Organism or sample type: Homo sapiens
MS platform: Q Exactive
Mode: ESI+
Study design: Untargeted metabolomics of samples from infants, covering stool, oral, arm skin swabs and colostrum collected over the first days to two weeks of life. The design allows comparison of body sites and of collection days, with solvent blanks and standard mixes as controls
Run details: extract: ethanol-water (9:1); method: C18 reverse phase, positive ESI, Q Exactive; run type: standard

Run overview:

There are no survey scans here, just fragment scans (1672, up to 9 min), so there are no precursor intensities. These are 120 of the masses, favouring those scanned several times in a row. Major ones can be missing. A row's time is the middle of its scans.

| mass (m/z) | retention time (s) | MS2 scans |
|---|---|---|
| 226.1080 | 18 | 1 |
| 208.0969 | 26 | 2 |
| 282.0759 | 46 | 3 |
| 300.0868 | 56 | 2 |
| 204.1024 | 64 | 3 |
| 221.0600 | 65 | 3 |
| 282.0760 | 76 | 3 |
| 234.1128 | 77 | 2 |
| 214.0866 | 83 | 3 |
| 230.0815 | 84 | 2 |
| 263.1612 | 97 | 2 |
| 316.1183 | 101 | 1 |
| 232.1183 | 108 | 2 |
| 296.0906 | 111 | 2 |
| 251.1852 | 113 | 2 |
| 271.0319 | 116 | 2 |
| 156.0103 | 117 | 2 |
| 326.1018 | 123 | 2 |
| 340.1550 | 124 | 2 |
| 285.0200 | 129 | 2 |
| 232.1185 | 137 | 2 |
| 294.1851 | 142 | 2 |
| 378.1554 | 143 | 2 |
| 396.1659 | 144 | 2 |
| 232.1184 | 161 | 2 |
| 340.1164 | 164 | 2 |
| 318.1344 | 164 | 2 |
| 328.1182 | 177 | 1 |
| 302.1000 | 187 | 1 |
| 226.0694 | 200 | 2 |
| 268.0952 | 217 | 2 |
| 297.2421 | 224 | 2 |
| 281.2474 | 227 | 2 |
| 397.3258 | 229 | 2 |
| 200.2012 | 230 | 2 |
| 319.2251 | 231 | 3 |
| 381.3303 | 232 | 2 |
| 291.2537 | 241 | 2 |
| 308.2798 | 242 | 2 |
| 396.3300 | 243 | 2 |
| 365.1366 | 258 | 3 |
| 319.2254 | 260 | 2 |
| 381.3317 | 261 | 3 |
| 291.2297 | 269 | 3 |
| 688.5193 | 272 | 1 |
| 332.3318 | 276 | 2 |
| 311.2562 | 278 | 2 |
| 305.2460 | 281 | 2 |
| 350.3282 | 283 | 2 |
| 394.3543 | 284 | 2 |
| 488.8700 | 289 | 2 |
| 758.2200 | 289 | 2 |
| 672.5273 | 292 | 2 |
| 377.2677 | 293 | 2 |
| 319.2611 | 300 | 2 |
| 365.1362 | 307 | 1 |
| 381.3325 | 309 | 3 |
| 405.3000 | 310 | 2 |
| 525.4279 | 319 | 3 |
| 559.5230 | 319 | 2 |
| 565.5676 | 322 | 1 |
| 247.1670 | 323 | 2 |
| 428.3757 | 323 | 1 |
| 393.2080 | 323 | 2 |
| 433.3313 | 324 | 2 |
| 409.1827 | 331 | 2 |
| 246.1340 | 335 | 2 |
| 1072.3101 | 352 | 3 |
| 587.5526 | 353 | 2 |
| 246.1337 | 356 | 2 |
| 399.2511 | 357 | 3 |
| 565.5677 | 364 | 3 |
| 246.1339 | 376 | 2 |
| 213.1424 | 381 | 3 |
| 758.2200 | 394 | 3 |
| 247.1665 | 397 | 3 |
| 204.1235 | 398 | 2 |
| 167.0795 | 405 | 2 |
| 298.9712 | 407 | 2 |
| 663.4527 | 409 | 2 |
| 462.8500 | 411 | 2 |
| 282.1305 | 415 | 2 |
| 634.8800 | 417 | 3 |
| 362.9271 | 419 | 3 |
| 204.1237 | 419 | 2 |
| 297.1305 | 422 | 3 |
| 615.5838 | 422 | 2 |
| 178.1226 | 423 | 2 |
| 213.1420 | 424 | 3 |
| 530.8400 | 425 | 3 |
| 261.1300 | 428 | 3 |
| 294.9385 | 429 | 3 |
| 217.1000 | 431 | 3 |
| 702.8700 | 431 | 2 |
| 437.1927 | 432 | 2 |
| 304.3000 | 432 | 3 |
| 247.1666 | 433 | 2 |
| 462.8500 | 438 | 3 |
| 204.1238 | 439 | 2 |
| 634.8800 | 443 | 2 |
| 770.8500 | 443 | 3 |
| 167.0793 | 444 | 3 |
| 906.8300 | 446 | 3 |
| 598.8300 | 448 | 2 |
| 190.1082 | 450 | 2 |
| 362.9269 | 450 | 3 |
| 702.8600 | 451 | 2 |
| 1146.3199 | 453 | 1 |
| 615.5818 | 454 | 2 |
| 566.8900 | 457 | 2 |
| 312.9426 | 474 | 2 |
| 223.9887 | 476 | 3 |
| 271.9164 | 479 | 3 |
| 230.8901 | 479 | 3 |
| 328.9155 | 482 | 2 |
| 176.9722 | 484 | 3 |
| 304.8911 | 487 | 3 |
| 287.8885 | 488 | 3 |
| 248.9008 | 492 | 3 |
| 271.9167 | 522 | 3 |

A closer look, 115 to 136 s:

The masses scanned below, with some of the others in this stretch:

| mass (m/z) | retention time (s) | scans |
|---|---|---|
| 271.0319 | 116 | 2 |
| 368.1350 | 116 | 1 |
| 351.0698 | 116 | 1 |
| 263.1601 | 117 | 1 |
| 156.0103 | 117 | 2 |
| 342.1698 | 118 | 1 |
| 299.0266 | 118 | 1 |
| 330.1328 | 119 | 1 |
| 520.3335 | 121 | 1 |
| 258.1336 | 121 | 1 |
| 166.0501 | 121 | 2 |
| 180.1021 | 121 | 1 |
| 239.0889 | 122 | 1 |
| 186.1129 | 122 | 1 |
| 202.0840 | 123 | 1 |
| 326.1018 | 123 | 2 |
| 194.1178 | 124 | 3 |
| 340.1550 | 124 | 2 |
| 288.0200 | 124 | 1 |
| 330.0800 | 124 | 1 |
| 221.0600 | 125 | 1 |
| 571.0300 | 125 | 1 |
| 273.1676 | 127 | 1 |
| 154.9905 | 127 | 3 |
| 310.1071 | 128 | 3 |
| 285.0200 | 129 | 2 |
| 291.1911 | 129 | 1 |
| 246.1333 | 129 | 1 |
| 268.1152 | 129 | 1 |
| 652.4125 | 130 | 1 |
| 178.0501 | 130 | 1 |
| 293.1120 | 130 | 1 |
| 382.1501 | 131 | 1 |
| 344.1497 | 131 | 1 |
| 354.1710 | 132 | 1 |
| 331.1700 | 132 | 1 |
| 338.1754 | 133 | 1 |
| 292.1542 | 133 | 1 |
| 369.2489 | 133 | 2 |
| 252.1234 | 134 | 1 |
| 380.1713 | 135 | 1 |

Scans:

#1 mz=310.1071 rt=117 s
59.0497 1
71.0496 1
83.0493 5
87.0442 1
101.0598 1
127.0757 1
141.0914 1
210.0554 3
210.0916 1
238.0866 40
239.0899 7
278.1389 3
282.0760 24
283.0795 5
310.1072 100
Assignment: Best ion formula, uncertain: C18H16NO4+.
Assigned peaks: m/z 83.0493 C5H7O+; m/z 210.0554 C13H8NO2+; m/z 238.0866 C15H12NO2+; m/z 282.0760 C16H12NO4+; m/z 310.1072 precursor

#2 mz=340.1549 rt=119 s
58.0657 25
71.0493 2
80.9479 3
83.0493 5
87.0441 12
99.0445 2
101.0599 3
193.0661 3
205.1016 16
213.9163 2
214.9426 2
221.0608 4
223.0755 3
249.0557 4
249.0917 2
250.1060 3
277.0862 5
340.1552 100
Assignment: The ion is C20H22NO4+.
Assigned peaks: m/z 58.0657 C3H8N+; m/z 71.0493 C4H7O+; m/z 83.0493 C5H7O+; m/z 87.0441 C4H7O2+; m/z 99.0445 C5H7O2+; m/z 101.0599 C5H9O2+; m/z 193.0661 C14H9O+; m/z 205.1016 C16H13+; m/z 221.0608 C15H9O2+; m/z 223.0755 C15H11O2+; m/z 249.0917 C17H13O2+; m/z 277.0862 C18H13O3+; m/z 340.1552 precursor

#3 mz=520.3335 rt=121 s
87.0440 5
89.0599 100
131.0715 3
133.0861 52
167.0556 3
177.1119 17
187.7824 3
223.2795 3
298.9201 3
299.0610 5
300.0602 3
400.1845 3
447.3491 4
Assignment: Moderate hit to undecaethylene glycol, OCCOCCOCCOCCOCCOCCOCCOCCOCCOCCOCCO; C22H46O12 as [M+NH4]+. The formula is firmer than the structure. Class: Organic oxygen compounds / Organooxygen compounds.
Assigned peaks: m/z 87.0440 C4H7O2+; m/z 89.0599 C4H9O2+; m/z 131.0715 C6H11O3+; m/z 133.0861 C6H13O3+; m/z 177.1119 C8H17O4+

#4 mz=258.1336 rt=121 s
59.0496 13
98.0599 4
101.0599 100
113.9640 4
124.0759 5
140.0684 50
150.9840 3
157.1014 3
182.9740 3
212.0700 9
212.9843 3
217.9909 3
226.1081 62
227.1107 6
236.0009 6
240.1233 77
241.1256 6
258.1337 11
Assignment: Best ion formula, uncertain: C12H20NO5+.
Assigned peaks: m/z 59.0496 C3H7O+; m/z 98.0599 C5H8NO+; m/z 101.0599 C5H9O2+; m/z 124.0759 C7H10NO+; m/z 226.1081 C11H16NO4+; m/z 240.1233 C12H18NO4+; m/z 258.1337 precursor
Chance of each structure for C12H19NO5 [M+H]+: COC(=O)CCCN(C)C(=O)C(C)=C(C)C(=O)O: 6%; COC(=O)C1CCCN1C(=O)C(C)C(C)C(=O)O: 4%; COC(=O)CCCNC(=O)C1C(C(=O)O)C1(C)C: 3%; none of these: 87%

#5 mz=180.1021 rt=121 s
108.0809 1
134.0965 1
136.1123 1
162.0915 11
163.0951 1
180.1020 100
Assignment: Likely formula C10H13NO2 ([M+H]+, ion C10H14NO2+).
Assigned peaks: m/z 108.0809 C7H10N+; m/z 134.0965 C9H12N+; m/z 136.1123 C9H14N+; m/z 162.0915 C10H12NO+; m/z 180.1020 precursor

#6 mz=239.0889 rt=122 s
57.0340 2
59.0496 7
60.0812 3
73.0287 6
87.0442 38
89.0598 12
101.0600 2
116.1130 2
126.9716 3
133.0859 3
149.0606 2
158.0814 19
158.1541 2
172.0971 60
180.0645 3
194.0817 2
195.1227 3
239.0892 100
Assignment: Best ion formula, uncertain: C10H16NaO5+. The call may need more than this one scan.

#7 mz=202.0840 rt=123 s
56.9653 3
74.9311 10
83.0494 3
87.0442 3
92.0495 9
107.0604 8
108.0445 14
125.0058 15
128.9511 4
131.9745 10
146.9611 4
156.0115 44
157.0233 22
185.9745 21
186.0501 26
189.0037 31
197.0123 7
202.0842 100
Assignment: Elutes with scan 5, and the two masses fit one molecule, C10H13NO2, as [M+H]+ there and [M+Na]+ here. The ion is then C10H13NNaO2+.

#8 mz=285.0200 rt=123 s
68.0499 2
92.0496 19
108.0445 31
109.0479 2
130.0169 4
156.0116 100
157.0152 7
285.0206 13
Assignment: Level 2: Sulfachloropyridazine | C10H9ClN4O2S | [M+H]+ | n1nc(NS(=O)(=O)c2ccc(N)cc2)ccc1Cl The spectrum does not separate it from Sulfaclozine (Nc1ccc(S(=O)(=O)Nc2cncc(Cl)n2)cc1). Belongs to Benzene and substituted derivatives.
Assigned peaks: m/z 68.0499 C4H6N+; m/z 92.0496 C6H6N+; m/z 108.0445 C6H6NO+; m/z 130.0169 C4H5ClN3+; m/z 156.0116 C6H6NO2S+; m/z 285.0206 precursor

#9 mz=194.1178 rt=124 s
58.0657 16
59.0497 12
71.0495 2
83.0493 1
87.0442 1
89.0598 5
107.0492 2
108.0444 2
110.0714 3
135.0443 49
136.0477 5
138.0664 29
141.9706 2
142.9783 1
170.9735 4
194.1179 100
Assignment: The ion is C11H16NO2+.
Assigned peaks: m/z 58.0657 C3H8N+; m/z 59.0497 C3H7O+; m/z 135.0443 C8H7O2+; m/z 194.1179 precursor
Chance of each structure for C11H16NO2 [M]+: (4-carboxyphenyl)methyl-trimethylazanium, C[N+](C)(C)Cc1ccc(C(=O)O)cc1: 19%; (3-carboxyphenyl)methyl-trimethylazanium, C[N+](C)(C)Cc1cccc(C(=O)O)c1: 3%; none of these: 78%

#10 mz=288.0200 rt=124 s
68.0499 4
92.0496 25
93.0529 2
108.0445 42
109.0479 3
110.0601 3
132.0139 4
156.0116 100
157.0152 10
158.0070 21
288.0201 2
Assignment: Tentatively Cc1onc(NS(=O)(=O)c2ccc(N)cc2)c1Cl (C10H10ClN3O3S, [M+H]+).
Assigned peaks: m/z 92.0496 C6H6N+; m/z 108.0445 C6H6NO+; m/z 156.0116 C6H6NO2S+; m/z 288.0201 precursor
Chance of each structure for C10H10ClN3O3S [M+H]+: Cc1onc(NS(=O)(=O)c2ccc(N)cc2)c1Cl: 67%; none of these: 33%

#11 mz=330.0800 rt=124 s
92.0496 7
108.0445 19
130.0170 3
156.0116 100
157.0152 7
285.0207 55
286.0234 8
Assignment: Tentative formulas, best first: C17H16NO4S+ 0.71. The first would be C17H15NO4S as [M+H]+. If C17H16NO4S+: assigned product ions: 285.0207 C15H9O4S+, 156.0116 C6H6NO2S+, 108.0445 C6H6NO+, 92.0496 C6H6N+. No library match.

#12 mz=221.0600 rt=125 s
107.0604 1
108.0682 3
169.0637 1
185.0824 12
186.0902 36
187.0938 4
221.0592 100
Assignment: Likely formula C10H9ClN4 ([M+H]+, ion C10H10ClN4+).
Assigned peaks: m/z 185.0824 C10H9N4+; m/z 186.0902 C10H10N4+•; m/z 221.0592 precursor
Chance of each structure for C10H9ClN4 [M+H]+: 4-N-(6-chloropyridazin-3-yl)benzene-1,4-diamine, Nc1ccc(Nc2ccc(Cl)nn2)cc1: 25%; 4-N-(5-chloropyrimidin-2-yl)benzene-1,4-diamine, Nc1ccc(Nc2ncc(Cl)cn2)cc1: 4%; Nc1ccc(Nc2nccc(Cl)n2)cc1 (in silico): 3%; none of these: 68%

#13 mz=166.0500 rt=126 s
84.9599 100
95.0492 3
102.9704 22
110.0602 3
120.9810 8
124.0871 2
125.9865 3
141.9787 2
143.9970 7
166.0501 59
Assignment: Likely calcium adduct ion: CaC2H12N3O3+.

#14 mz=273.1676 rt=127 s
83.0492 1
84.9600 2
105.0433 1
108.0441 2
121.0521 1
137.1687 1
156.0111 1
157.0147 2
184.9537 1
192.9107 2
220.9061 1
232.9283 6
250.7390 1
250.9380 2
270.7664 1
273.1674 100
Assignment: Reads as inorganic or metal-containing ion. A better scan would help confirm this.

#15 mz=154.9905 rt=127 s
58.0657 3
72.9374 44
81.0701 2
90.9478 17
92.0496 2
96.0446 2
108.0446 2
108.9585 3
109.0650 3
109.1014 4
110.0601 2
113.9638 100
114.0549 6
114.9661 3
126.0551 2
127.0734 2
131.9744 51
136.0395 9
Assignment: Reads as inorganic or metal-containing ion.

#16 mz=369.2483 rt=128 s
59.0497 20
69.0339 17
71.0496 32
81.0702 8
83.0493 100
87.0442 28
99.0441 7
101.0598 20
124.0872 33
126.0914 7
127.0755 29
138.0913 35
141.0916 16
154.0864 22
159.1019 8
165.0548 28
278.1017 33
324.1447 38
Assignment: Best ion formula, uncertain: C17H37O8+.
Assigned peaks: m/z 59.0497 C3H7O+; m/z 69.0339 C4H5O+; m/z 71.0496 C4H7O+; m/z 81.0702 C6H9+; m/z 83.0493 C5H7O+; m/z 87.0442 C4H7O2+; m/z 99.0441 C5H7O2+; m/z 101.0598 C5H9O2+; m/z 127.0755 C7H11O2+; m/z 141.0916 C8H13O2+; m/z 159.1019 C8H15O3+; m/z 165.0548 C9H9O3+
Chance of each structure for C17H36O8 [M+H]+: OCCCOCC(COCCCO)(COCCCO)COCCCO: 13%; pentaerythritol propoxylate (5/4 PO/OH), CC(O)COCC(COCC(C)O)(COCC(C)O)COCC(C)O: 13%; none of these: 74%

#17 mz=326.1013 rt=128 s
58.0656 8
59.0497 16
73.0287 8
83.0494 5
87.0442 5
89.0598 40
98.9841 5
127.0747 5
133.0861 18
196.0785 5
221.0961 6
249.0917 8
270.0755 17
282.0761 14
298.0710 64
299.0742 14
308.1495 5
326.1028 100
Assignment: The ion is C18H16NO5+. Possibly formed in the source.
Assigned peaks: m/z 58.0656 C3H8N+; m/z 59.0497 C3H7O+; m/z 73.0287 C3H5O2+; m/z 83.0494 C5H7O+; m/z 87.0442 C4H7O2+; m/z 221.0961 C16H13O+; m/z 249.0917 C17H13O2+; m/z 270.0755 C15H12NO4+; m/z 282.0761 C16H12NO4+; m/z 298.0710 C16H12NO5+; m/z 326.1028 precursor

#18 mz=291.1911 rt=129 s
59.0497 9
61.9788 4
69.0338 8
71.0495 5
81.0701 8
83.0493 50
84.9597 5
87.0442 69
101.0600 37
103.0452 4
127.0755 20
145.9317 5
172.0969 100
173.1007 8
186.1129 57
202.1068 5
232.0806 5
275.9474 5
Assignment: Tentative formulas, best first: C13H27N2O5+ 0.65. The first would be C13H26N2O5 as [M+H]+. If C13H27N2O5+: assigned ions: 202.1068 C9H16NO4+, 186.1129 C9H16NO3+, 172.0969 C8H14NO3+, 127.0755 C7H11O2+, 101.0600 C5H9O2+, 87.0442 C4H7O2+, 83.0493 C5H7O+, 81.0701 C6H9+, 71.0495 C4H7O+, 69.0338 C4H5O+, 59.0497 C3H7O+. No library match.

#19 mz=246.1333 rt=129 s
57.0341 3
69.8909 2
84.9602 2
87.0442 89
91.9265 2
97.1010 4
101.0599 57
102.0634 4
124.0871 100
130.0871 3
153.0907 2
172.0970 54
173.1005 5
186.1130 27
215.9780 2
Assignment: Likely formula C11H19NO5 ([M+H]+, ion C11H20NO5+). Likely class: Carboxylic acids and derivatives.
Assigned peaks: m/z 87.0442 C4H7O2+; m/z 97.1010 C7H13+; m/z 101.0599 C5H9O2+; m/z 172.0970 C8H14NO3+; m/z 186.1130 C9H16NO3+
Chance of each structure for C11H19NO5 [M+H]+: CCC(=O)OCCN(CCOC(C)=O)C(C)=O (in silico): 14%; CCC(=O)N(CCOC(C)=O)CCOC(C)=O (in silico): 5%; none of these: 81%

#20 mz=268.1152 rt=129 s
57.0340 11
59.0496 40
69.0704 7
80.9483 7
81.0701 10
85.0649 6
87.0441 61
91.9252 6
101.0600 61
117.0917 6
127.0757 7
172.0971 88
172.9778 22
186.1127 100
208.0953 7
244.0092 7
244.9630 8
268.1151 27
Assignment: Likely formula C11H19NO5 ([M+Na]+, ion C11H19NNaO5+). Likely class: Carboxylic acids and derivatives. Another ion of the same compound would help confirm this.
Assigned peaks: m/z 57.0340 C3H5O+; m/z 59.0496 C3H7O+; m/z 69.0704 C5H9+; m/z 81.0701 C6H9+; m/z 85.0649 C5H9O+; m/z 87.0441 C4H7O2+; m/z 101.0600 C5H9O2+; m/z 117.0917 C6H13O2+; m/z 127.0757 C7H11O2+; m/z 172.0971 C8H14NO3+; m/z 186.1127 C9H16NO3+; m/z 208.0953 C9H15NNaO3+; m/z 268.1151 precursor

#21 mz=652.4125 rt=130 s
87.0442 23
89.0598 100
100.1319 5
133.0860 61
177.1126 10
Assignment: Likely HO-PEG14-OH, OCCOCCOCCOCCOCCOCCOCCOCCOCCOCCOCCOCCOCCOCCO (C28H58O15, [M+NH4]+). Likely class: Organooxygen compounds.
Assigned peaks: m/z 87.0442 C4H7O2+; m/z 89.0598 C4H9O2+ (*CCOCCO); m/z 133.0860 C6H13O3+ (*CCOCCOCCO); m/z 177.1126 C8H17O4+ (*CCOCCOCCOCCO)
Chance of each structure for C28H58O15 [M+NH4]+: HO-PEG14-OH, OCCOCCOCCOCCOCCOCCOCCOCCOCCOCCOCCOCCOCCOCCO: 86%; none of these: 14%

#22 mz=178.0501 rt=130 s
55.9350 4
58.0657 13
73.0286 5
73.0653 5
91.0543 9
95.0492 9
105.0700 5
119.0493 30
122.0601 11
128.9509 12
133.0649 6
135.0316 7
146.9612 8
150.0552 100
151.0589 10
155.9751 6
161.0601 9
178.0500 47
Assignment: Best ion formula, uncertain: C9H8NO3+.
Assigned peaks: m/z 73.0286 C3H5O2+; m/z 91.0543 C7H7+; m/z 95.0492 C6H7O+; m/z 119.0493 C8H7O+; m/z 122.0601 C7H8NO+; m/z 150.0552 C8H8NO2+; m/z 178.0500 precursor

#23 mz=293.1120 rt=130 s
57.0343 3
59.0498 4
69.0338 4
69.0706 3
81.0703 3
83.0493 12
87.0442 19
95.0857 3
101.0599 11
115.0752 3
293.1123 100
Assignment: Fragments with one fitting formula: 95.0857 C7H11+, 87.0442 C4H7O2+, 81.0703 C6H9+, 69.0706 C5H9+, 59.0498 C3H7O+, 57.0343 C3H5O+. Tentative formulas, best first: C14H17N2O5+ 0.23. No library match.

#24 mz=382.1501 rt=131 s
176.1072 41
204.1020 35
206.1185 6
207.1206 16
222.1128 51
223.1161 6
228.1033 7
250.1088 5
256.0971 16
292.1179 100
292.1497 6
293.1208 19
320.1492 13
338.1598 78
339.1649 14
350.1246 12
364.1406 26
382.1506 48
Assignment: Likely formula C18H23NO8 ([M+H]+, ion C18H24NO8+).
Assigned peaks: m/z 176.1072 C11H14NO+; m/z 204.1020 C12H14NO2+; m/z 206.1185 C12H16NO2+; m/z 222.1128 C12H16NO3+; m/z 228.1033 C14H14NO2+; m/z 250.1088 C13H16NO4+; m/z 256.0971 C15H14NO3+; m/z 292.1179 C15H18NO5+; m/z 320.1492 C17H22NO5+; m/z 338.1598 C17H24NO6+; m/z 350.1246 C17H20NO7+; m/z 364.1406 C18H22NO7+; m/z 382.1506 precursor

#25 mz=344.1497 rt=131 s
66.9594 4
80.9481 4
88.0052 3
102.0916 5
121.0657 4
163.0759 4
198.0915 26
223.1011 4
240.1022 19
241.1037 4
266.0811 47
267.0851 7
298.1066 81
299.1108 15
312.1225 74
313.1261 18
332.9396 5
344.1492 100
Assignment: Likely formula C19H21NO5 ([M+H]+, ion C19H22NO5+).
Assigned peaks: m/z 102.0916 C5H12NO+; m/z 121.0657 C8H9O+; m/z 163.0759 C10H11O2+; m/z 198.0915 C13H12NO+; m/z 240.1022 C15H14NO2+; m/z 266.0811 C16H12NO3+; m/z 298.1066 C17H16NO4+; m/z 312.1225 C18H18NO4+; m/z 344.1492 precursor

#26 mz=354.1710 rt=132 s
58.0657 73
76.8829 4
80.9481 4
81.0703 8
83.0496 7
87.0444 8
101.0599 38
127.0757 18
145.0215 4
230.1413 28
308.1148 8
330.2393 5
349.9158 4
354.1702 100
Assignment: Best ion formula, uncertain: C21H24NO4+.
Assigned peaks: m/z 58.0657 C3H8N+; m/z 81.0703 C6H9+; m/z 83.0496 C5H7O+; m/z 87.0444 C4H7O2+; m/z 101.0599 C5H9O2+; m/z 127.0757 C7H11O2+; m/z 354.1702 precursor

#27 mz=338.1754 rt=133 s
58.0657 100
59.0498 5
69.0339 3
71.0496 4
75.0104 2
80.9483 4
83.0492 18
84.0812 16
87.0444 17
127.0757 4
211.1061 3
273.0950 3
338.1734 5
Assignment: Best ion formula, uncertain: C21H24NO3+.
Assigned peaks: m/z 58.0657 C3H8N+; m/z 59.0498 C3H7O+; m/z 71.0496 C4H7O+; m/z 83.0492 C5H7O+; m/z 84.0812 C5H10N+; m/z 87.0444 C4H7O2+; m/z 127.0757 C7H11O2+; m/z 338.1734 precursor

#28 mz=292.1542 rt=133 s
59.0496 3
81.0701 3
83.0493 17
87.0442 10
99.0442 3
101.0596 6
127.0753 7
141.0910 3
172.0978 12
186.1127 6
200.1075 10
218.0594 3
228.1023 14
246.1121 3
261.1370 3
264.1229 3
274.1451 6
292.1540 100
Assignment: The ion is C16H22NO4+.
Assigned peaks: m/z 59.0496 C3H7O+; m/z 81.0701 C6H9+; m/z 83.0493 C5H7O+; m/z 87.0442 C4H7O2+; m/z 99.0442 C5H7O2+; m/z 101.0596 C5H9O2+; m/z 127.0753 C7H11O2+; m/z 141.0910 C8H13O2+; m/z 172.0978 C8H14NO3+; m/z 186.1127 C9H16NO3+; m/z 200.1075 C13H14NO+; m/z 228.1023 C14H14NO2+; m/z 246.1121 C14H16NO3+; m/z 261.1370 C15H19NO3+•; m/z 264.1229 C14H18NO4+; m/z 274.1451 C16H20NO3+; m/z 292.1540 precursor

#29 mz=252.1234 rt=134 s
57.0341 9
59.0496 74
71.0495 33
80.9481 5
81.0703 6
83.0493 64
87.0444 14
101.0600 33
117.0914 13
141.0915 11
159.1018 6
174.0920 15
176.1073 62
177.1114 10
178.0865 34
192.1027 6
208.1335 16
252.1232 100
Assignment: Likely formula C13H17NO4 ([M+H]+, ion C13H18NO4+).
Assigned peaks: m/z 57.0341 C3H5O+; m/z 59.0496 C3H7O+; m/z 71.0495 C4H7O+; m/z 81.0703 C6H9+; m/z 83.0493 C5H7O+; m/z 87.0444 C4H7O2+; m/z 101.0600 C5H9O2+; m/z 117.0914 C6H13O2+; m/z 141.0915 C8H13O2+; m/z 159.1018 C8H15O3+; m/z 174.0920 C11H12NO+; m/z 176.1073 C11H14NO+; m/z 178.0865 C10H12NO2+; m/z 192.1027 C11H14NO2+; m/z 208.1335 C12H18NO2+; m/z 252.1232 precursor

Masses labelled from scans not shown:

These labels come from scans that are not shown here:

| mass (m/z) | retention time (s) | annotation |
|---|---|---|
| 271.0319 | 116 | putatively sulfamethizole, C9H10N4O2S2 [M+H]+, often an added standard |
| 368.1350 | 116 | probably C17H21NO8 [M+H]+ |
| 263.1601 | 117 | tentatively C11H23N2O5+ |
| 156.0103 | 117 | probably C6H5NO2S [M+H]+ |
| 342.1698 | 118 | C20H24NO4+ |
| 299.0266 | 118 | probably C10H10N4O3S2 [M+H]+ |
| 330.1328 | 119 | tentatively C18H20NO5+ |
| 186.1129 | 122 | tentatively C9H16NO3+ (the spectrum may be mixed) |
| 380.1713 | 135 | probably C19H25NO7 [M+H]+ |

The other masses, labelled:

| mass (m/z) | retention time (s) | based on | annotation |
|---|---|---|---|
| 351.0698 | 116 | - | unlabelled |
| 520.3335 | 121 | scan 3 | tentatively undecaethylene glycol or an isomer, C22H46O12 [M+NH4]+, usually a lab contaminant |
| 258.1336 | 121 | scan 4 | tentatively C12H20NO5+ |
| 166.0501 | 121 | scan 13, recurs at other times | probably a calcium adduct ion (perhaps background, or a peak's tail) |
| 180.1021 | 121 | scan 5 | probably C10H13NO2 [M+H]+ |
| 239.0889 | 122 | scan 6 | tentatively C10H16NaO5+ |
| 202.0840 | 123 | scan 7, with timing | probably [M+Na]+ of the molecule that gives 180.1021 (C10H13NO2) |
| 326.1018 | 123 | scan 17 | probably C18H16NO5+ |
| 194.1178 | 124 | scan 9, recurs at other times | C11H16NO2+ (perhaps background, or a peak's tail) |
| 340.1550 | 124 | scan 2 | C20H22NO4+ |
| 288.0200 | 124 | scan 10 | tentatively Cc1onc(NS(=O)(=O)c2ccc(N)cc2)c1Cl, C10H10ClN3O3S [M+H]+, often an added standard |
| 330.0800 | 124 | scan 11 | unlabelled |
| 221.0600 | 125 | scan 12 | probably C10H9ClN4 [M+H]+ |
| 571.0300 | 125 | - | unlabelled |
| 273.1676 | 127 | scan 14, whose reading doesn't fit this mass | unlabelled |
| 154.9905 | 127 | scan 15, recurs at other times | probably an inorganic or metal-containing ion (perhaps background, or a peak's tail) |
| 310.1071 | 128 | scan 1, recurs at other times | tentatively C18H16NO4+ (perhaps background, or a peak's tail) |
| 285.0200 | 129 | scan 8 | putatively Sulfachloropyridazine or an isomer, C10H9ClN4O2S [M+H]+, often an added standard |
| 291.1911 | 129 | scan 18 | unlabelled |
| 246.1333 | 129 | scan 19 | probably C11H19NO5 [M+H]+ |
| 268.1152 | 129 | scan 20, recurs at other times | probably C11H19NO5 [M+Na]+ (perhaps background, or a peak's tail) |
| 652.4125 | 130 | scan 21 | likely HO-PEG14-OH, C28H58O15 [M+NH4]+, usually a lab contaminant |
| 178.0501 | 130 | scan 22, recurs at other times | tentatively C9H8NO3+ (perhaps background, or a peak's tail) |
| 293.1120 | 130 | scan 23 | unlabelled |
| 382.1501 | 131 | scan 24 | probably C18H23NO8 [M+H]+ |
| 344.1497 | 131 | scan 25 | probably C19H21NO5 [M+H]+ |
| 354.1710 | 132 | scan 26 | tentatively C21H24NO4+ |
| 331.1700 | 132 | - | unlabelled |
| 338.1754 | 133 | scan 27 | tentatively C21H24NO3+ |
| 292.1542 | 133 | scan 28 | C16H22NO4+ |
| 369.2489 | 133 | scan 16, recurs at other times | tentatively C17H37O8+ (perhaps background, or a peak's tail) |
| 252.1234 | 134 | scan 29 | probably C13H17NO4 [M+H]+ |

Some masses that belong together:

- At 121 s, 2 masses probably come from one molecule, C10H13NO2: 180.1021 [M+H]+ and 202.0840 [M+Na]+.